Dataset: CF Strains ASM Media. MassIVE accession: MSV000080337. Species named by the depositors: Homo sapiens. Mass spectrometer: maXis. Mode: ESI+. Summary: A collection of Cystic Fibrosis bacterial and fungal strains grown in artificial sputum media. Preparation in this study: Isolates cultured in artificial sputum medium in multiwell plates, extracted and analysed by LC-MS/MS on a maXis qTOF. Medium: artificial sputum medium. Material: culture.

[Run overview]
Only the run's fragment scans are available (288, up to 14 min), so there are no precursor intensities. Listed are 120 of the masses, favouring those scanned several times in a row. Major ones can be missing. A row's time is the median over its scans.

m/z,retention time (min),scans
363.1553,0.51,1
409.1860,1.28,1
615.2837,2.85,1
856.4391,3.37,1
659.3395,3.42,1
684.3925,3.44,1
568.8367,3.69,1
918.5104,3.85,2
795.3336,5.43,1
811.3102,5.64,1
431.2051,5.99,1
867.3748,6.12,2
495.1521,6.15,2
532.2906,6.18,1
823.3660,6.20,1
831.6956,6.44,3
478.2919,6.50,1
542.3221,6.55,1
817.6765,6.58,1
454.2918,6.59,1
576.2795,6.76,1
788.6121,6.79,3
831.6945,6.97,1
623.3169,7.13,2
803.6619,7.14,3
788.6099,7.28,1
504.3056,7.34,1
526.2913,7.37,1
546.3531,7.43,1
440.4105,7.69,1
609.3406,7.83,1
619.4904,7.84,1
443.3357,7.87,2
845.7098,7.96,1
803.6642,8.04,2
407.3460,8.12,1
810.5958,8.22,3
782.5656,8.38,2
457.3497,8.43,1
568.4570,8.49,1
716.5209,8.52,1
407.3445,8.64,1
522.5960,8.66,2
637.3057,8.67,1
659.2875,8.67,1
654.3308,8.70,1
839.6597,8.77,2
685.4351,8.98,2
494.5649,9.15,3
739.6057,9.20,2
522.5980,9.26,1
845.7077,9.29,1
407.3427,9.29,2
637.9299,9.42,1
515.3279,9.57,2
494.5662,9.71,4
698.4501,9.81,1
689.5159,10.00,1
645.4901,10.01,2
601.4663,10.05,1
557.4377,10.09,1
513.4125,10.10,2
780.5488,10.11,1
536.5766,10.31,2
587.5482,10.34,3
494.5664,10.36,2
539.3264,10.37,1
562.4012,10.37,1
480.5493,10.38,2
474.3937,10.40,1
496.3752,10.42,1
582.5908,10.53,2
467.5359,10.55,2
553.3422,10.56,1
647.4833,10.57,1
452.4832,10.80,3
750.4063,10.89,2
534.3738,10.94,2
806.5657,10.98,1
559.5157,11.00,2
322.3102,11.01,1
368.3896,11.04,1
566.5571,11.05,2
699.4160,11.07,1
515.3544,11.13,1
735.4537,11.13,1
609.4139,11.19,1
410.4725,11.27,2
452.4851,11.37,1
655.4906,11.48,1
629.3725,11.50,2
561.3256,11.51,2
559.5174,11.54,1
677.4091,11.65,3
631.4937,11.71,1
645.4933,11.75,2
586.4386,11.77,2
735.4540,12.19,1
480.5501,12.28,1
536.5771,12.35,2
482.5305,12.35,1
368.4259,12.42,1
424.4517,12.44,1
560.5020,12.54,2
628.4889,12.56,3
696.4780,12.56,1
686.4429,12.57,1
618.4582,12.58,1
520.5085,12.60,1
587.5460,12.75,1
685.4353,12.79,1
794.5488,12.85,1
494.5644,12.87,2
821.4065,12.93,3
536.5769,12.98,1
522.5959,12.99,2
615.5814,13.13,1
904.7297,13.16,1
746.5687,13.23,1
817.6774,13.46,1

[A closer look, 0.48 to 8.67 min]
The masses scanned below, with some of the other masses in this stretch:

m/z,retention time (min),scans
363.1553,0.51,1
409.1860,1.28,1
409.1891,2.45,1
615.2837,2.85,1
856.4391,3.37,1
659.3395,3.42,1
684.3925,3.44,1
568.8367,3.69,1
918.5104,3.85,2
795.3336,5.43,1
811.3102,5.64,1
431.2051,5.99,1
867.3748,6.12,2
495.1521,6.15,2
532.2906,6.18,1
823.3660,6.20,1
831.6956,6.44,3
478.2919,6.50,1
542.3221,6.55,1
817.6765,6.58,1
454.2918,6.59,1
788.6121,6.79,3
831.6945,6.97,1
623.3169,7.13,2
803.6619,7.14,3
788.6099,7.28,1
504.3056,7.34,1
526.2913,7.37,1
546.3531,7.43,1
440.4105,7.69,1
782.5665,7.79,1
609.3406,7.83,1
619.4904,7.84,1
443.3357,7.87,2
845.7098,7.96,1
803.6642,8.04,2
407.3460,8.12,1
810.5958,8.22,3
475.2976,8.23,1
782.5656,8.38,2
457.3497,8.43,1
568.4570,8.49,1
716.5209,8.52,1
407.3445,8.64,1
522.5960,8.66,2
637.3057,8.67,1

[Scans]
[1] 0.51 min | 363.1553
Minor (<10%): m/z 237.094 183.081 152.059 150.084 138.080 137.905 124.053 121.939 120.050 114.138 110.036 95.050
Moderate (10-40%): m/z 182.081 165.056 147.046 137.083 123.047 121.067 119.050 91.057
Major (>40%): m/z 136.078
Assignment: Best ion formula, uncertain: C18H23N2O6+. This ion alone may not settle the call. Some main peaks are unassigned, so the spectrum may be mixed.

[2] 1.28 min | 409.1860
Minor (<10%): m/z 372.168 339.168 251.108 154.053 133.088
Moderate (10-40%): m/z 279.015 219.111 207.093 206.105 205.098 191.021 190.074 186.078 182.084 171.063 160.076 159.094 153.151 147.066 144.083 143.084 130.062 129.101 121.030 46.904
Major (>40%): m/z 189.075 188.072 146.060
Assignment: Best ion formula, uncertain: C22H25N4O4+. Confidence 0.57.
Annotated peaks: 339.168 = C20H23N2O3+; 251.108 = C17H15O2+; 219.111 = C12H15N2O2+; 207.093 = C14H11N2+; 205.098 = C11H13N2O2+; 188.072 = C11H10NO2+; 160.076 = C10H10NO+; 146.060 = C9H8NO+

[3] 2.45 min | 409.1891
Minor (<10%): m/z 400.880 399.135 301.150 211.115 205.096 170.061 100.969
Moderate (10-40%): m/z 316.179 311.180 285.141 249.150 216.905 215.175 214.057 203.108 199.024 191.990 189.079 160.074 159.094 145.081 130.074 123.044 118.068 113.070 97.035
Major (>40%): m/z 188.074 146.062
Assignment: Best ion formula, uncertain: C22H25N4O4+. Some main peaks are unassigned, so the spectrum may be mixed.

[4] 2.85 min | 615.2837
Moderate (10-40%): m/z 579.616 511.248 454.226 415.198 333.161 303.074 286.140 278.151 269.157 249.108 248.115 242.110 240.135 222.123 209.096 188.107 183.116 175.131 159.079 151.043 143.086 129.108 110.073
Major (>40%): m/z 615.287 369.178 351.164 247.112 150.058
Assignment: Low-mass fragments fit 143.086 C11H11+.

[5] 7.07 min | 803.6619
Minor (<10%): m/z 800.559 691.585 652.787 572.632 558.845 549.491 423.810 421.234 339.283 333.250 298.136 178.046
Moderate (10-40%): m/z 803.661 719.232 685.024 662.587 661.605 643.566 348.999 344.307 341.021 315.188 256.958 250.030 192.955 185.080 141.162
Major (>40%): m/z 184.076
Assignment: Tentatively the lipid SM 40:1;O3 (C45H91N2O7P, [M+H]+). This scan alone may not settle the call. Confidence 0.70.
Annotated peaks: 803.661 = precursor; 549.491 = C35H65O4+; 184.076 = C12H10NO+

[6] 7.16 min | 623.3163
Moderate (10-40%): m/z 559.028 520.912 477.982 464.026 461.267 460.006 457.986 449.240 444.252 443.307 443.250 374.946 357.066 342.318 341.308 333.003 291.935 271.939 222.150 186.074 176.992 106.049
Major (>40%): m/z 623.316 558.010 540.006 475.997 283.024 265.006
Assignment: Best ion formula, uncertain: C27H53NaO12P+. This ion alone may not settle the call.

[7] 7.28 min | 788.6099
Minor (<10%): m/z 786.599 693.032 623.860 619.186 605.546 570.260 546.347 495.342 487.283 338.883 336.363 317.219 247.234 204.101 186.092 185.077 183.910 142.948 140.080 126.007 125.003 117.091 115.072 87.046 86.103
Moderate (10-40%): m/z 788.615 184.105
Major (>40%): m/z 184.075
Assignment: Tentatively the lipid PC 36:1 (C44H86NO8P, [M+H]+). This scan alone may not settle the call. Confidence 0.66.
Annotated peaks: 788.615 = precursor; 495.342 = C25H52O7P+; 336.363 = C23H46N+; 204.101 = C12H14NO2+; 186.092 = C12H12NO+; 117.091 = C6H13O2+

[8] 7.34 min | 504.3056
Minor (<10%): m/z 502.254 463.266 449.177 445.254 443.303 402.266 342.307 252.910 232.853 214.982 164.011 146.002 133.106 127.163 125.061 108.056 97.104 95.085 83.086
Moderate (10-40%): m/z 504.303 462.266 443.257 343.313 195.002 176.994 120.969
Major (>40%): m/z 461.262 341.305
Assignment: Tentative: LPE 18:0 (C23H48NO7P, [M+Na]+). Branching and the place of the chain on the backbone are not determined.
Annotated peaks: 504.303 = precursor; 461.262 = C21H43NaO7P+; 443.257 = C21H41NaO6P+; 341.305 = C21H41O3+; 195.002 = C3H9NaO6P+; 120.969 = C2H2O4P+; 95.085 = C7H11+

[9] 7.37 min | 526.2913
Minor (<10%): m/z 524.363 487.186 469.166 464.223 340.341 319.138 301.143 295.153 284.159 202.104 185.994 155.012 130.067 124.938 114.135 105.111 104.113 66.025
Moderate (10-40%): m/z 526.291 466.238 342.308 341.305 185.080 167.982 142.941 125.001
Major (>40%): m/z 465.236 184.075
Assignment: Elutes with scan 8, and together they fit one molecule, C23H48NO7P, as [M+Na]+ there and [M+2Na-H]+ here. Without that clue: Best ion formula, uncertain: C27H45NO7P+. This spectrum alone may not be enough to confirm it. Confidence 0.56.
Annotated peaks: 526.291 = precursor; 464.223 = C24H35NO6P+; 341.305 = C21H41O3+; 185.994 = C6H5NO4P+; 184.075 = C12H10NO+

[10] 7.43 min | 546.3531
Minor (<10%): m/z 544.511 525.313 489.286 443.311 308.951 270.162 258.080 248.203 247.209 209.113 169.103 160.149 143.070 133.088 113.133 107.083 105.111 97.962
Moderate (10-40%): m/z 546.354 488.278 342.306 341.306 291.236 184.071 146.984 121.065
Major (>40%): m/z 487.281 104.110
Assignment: Likely the lipid PC O-18:0 (C26H54NO7P, [M+Na]+). Confidence 0.86.
Annotated peaks: 546.354 = precursor; 488.278 = C22H44NNaO7P+; 487.281 = C23H45NaO7P+; 341.306 = C21H41O3+; 248.203 = C16H26NO+; 146.984 = C4H4O4P+; 143.070 = C7H11O3+; 121.065 = C8H9O+; 113.133 = C8H17+

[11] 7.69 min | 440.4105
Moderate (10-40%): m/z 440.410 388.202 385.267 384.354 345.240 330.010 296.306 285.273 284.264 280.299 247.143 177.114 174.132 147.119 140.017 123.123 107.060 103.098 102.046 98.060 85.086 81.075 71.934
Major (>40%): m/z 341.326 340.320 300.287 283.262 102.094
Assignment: Best ion formula, uncertain: C27H54NO3+. This scan alone may not settle the call.

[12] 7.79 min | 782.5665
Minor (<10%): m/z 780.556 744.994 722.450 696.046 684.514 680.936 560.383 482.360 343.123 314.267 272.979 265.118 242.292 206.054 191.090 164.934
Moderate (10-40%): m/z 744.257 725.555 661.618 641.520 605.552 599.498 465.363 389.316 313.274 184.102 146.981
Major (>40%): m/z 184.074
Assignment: Likely the lipid PC 36:4 (C44H80NO8P, [M+H]+). Confidence 0.74.
Annotated peaks: 661.618 = C43H81O4+; 605.552 = C39H73O4+; 482.360 = C24H53NO6P+; 389.316 = C22H46O3P+; 314.267 = C18H36NO3+; 313.274 = C19H37O3+; 272.979 = C9H6O8P+; 265.118 = C11H22O5P+; 191.090 = C8H15O5+; 184.074 = C5H15NO4P+

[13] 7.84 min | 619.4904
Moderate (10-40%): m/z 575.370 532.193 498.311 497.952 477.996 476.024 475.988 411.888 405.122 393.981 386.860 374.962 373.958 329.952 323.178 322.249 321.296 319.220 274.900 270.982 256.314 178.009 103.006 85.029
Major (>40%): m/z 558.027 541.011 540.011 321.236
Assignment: Best ion formula, uncertain: C36H68NaO6+. This scan alone may not settle the call. Some main peaks are unassigned, so the spectrum may be mixed.

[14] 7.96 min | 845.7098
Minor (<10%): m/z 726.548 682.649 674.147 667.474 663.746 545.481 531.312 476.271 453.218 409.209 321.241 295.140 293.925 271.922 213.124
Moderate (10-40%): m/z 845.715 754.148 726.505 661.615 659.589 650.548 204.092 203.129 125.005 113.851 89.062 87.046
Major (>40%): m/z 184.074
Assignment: Tentatively the lipid PC O-40:2 (C48H94NO7P, [M+NH4]+). Confidence 0.64.
Annotated peaks: 845.715 = precursor; 682.649 = C46H84NO2+; 663.746 = C45H95N2+; 650.548 = C36H77NO6P+; 295.140 = C11H24N2O5P+; 203.129 = C10H19O4+; 184.074 = C5H15NO4P+

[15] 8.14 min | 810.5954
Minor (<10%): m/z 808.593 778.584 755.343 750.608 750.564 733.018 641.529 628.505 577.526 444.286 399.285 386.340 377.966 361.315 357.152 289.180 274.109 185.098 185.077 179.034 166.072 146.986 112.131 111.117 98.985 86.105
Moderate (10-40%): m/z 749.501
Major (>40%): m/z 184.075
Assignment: Likely the lipid PC 38:4 (C46H84NO8P, [M+H]+). Confidence 0.74.
Annotated peaks: 399.285 = C19H44O6P+; 386.340 = C26H44NO+; 289.180 = C18H25O3+; 274.109 = C15H16NO4+; 179.034 = C9H7O4+; 166.072 = C5H12NO5+; 111.117 = C8H15+; 98.985 = H4O4P+

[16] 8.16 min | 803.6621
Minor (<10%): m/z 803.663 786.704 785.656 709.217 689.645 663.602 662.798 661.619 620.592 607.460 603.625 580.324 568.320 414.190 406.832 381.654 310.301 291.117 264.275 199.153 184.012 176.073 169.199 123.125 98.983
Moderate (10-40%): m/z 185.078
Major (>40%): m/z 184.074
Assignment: Best ion formula, uncertain: C45H92N2O7P+. Confidence 0.79.
Annotated peaks: 803.663 = precursor; 785.656 = C45H90N2O6P+; 98.983 = H4O4P+

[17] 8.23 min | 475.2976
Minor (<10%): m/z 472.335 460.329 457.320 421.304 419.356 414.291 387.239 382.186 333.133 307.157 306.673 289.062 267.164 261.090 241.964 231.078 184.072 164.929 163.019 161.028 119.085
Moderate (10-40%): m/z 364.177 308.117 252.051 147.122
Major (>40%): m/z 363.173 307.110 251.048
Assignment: Likely formula C28H43O4P ([M+H]+, ion C28H44O4P+). Confidence 0.71. Class: Organic phosphoric acids and derivatives.
Chance of each structure for C28H43O4P [M+H]+: 29% CC(C)(C)CC(C)(C)c1ccc(OP(=O)(O)Oc2ccc(C(C)(C)CC(C)(C)C)cc2)cc1; 24% bis(4-tert-butylphenyl) 2-ethylhexyl phosphate, CCCCC(CC)COP(=O)(Oc1ccc(C(C)(C)C)cc1)Oc1ccc(C(C)(C)C)cc1; 7% bis(2,4-ditert-butylphenyl) hydrogen phosphate, CC(C)(C)c1ccc(OP(=O)(O)Oc2ccc(C(C)(C)C)cc2C(C)(C)C)c(C(C)(C)C)c1; 3% bis(4-octylphenyl) hydrogen phosphate, CCCCCCCCc1ccc(OP(=O)(O)Oc2ccc(CCCCCCCC)cc2)cc1; 37% other
Annotated peaks: 363.173 = C20H28O4P+; 307.110 = C16H20O4P+; 231.078 = C10H16O4P+; 119.085 = C9H11+

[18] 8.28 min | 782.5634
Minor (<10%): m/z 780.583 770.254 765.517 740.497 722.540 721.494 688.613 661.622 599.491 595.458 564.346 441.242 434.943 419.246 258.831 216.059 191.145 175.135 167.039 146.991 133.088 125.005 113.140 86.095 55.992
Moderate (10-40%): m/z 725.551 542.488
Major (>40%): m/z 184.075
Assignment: Likely formula C44H82NO9P ([M+H-H2O]+, ion C44H81NO8P+). This scan alone may not settle the call. Confidence 0.80.
Annotated peaks: 725.551 = C42H78O7P+; 441.242 = C23H38O6P+; 184.075 = C12H10NO+; 86.095 = C5H12N+

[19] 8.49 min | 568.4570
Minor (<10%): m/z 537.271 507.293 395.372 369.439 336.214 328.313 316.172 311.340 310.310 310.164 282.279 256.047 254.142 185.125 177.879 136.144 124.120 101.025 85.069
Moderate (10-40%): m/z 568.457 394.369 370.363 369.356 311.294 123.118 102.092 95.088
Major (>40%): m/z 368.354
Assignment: Likely formula C33H61NO6 ([M+H]+, ion C33H62NO6+). Confidence 0.81.
Chance of each structure for C33H61NO6 [M+H]+: 22% CCCCCCCCCCCCCCCCCC(=O)OCCN1C(C)(C)CC(OC(=O)CCC(=O)O)CC1(C)C (in silico); 78% other
Annotated peaks: 568.457 = precursor; 394.369 = C25H48NO2+; 368.354 = C23H46NO2+; 311.294 = C20H39O2+; 310.310 = C20H40NO+; 310.164 = C16H24NO5+; 282.279 = C18H36NO+; 123.118 = C9H15+; 102.092 = C5H12NO+

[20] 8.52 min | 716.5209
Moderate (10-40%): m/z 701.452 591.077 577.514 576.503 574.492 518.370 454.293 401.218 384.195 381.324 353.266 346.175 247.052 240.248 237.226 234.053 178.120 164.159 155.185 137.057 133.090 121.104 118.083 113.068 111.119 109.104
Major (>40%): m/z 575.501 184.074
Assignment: Best ion formula, uncertain: C39H75NO8P+.

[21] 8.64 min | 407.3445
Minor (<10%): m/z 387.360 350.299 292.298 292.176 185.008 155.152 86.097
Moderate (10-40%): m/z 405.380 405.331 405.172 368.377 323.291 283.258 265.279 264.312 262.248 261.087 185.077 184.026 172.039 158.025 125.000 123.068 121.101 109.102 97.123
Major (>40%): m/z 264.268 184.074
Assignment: Low-mass fragments fit 121.101 C9H13+, 109.102 C8H13+, 86.097 C5H12N+.

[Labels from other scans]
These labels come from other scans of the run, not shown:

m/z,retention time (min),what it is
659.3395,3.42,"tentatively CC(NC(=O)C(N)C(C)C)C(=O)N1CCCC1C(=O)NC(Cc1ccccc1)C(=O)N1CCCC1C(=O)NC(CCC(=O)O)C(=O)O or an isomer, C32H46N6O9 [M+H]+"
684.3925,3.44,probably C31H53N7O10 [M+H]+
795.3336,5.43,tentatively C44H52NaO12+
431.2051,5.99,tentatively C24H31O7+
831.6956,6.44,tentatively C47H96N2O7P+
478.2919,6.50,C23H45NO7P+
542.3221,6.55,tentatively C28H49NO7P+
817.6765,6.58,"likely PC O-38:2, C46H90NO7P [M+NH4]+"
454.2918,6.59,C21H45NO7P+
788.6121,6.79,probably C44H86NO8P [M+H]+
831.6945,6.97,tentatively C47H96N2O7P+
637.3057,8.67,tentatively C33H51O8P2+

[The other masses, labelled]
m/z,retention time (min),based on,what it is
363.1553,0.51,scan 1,tentatively C18H23N2O6+ (the spectrum may be mixed)
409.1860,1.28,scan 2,tentatively C22H25N4O4+
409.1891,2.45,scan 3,tentatively C22H25N4O4+ (the spectrum may be mixed)
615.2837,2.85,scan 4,unknown
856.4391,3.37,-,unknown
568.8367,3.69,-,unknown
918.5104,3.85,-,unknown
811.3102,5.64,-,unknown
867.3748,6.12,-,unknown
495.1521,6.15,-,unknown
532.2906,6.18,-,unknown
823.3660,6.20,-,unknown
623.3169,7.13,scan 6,tentatively C27H53NaO12P+
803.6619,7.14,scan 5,"tentatively SM 40:1;O3, C45H91N2O7P [M+H]+"
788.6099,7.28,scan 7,"tentatively PC 36:1, C44H86NO8P [M+H]+"
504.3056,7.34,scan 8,"tentatively LPE 18:0 or an isomer, C23H48NO7P [M+Na]+"
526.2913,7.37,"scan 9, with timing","tentatively C27H45NO7P+, though it may just be [M+2Na-H]+ of the molecule that gives 504.3056 (tentatively LPE 18:0 or an isomer)"
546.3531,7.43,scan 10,"likely PC O-18:0, C26H54NO7P [M+Na]+"
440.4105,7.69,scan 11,tentatively C27H54NO3+
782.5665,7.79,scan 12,"likely PC 36:4, C44H80NO8P [M+H]+"
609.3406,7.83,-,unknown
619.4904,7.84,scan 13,tentatively C36H68NaO6+ (the spectrum may be mixed)
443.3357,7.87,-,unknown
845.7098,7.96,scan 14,"tentatively PC O-40:2, C48H94NO7P [M+NH4]+"
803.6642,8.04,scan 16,tentatively C45H92N2O7P+
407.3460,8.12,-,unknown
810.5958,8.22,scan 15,"likely PC 38:4, C46H84NO8P [M+H]+"
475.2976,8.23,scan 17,probably C28H43O4P [M+H]+
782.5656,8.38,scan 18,probably C44H82NO9P [M+H-H2O]+
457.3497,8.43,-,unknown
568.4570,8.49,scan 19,probably C33H61NO6 [M+H]+
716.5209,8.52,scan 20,tentatively C39H75NO8P+
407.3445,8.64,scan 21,unknown
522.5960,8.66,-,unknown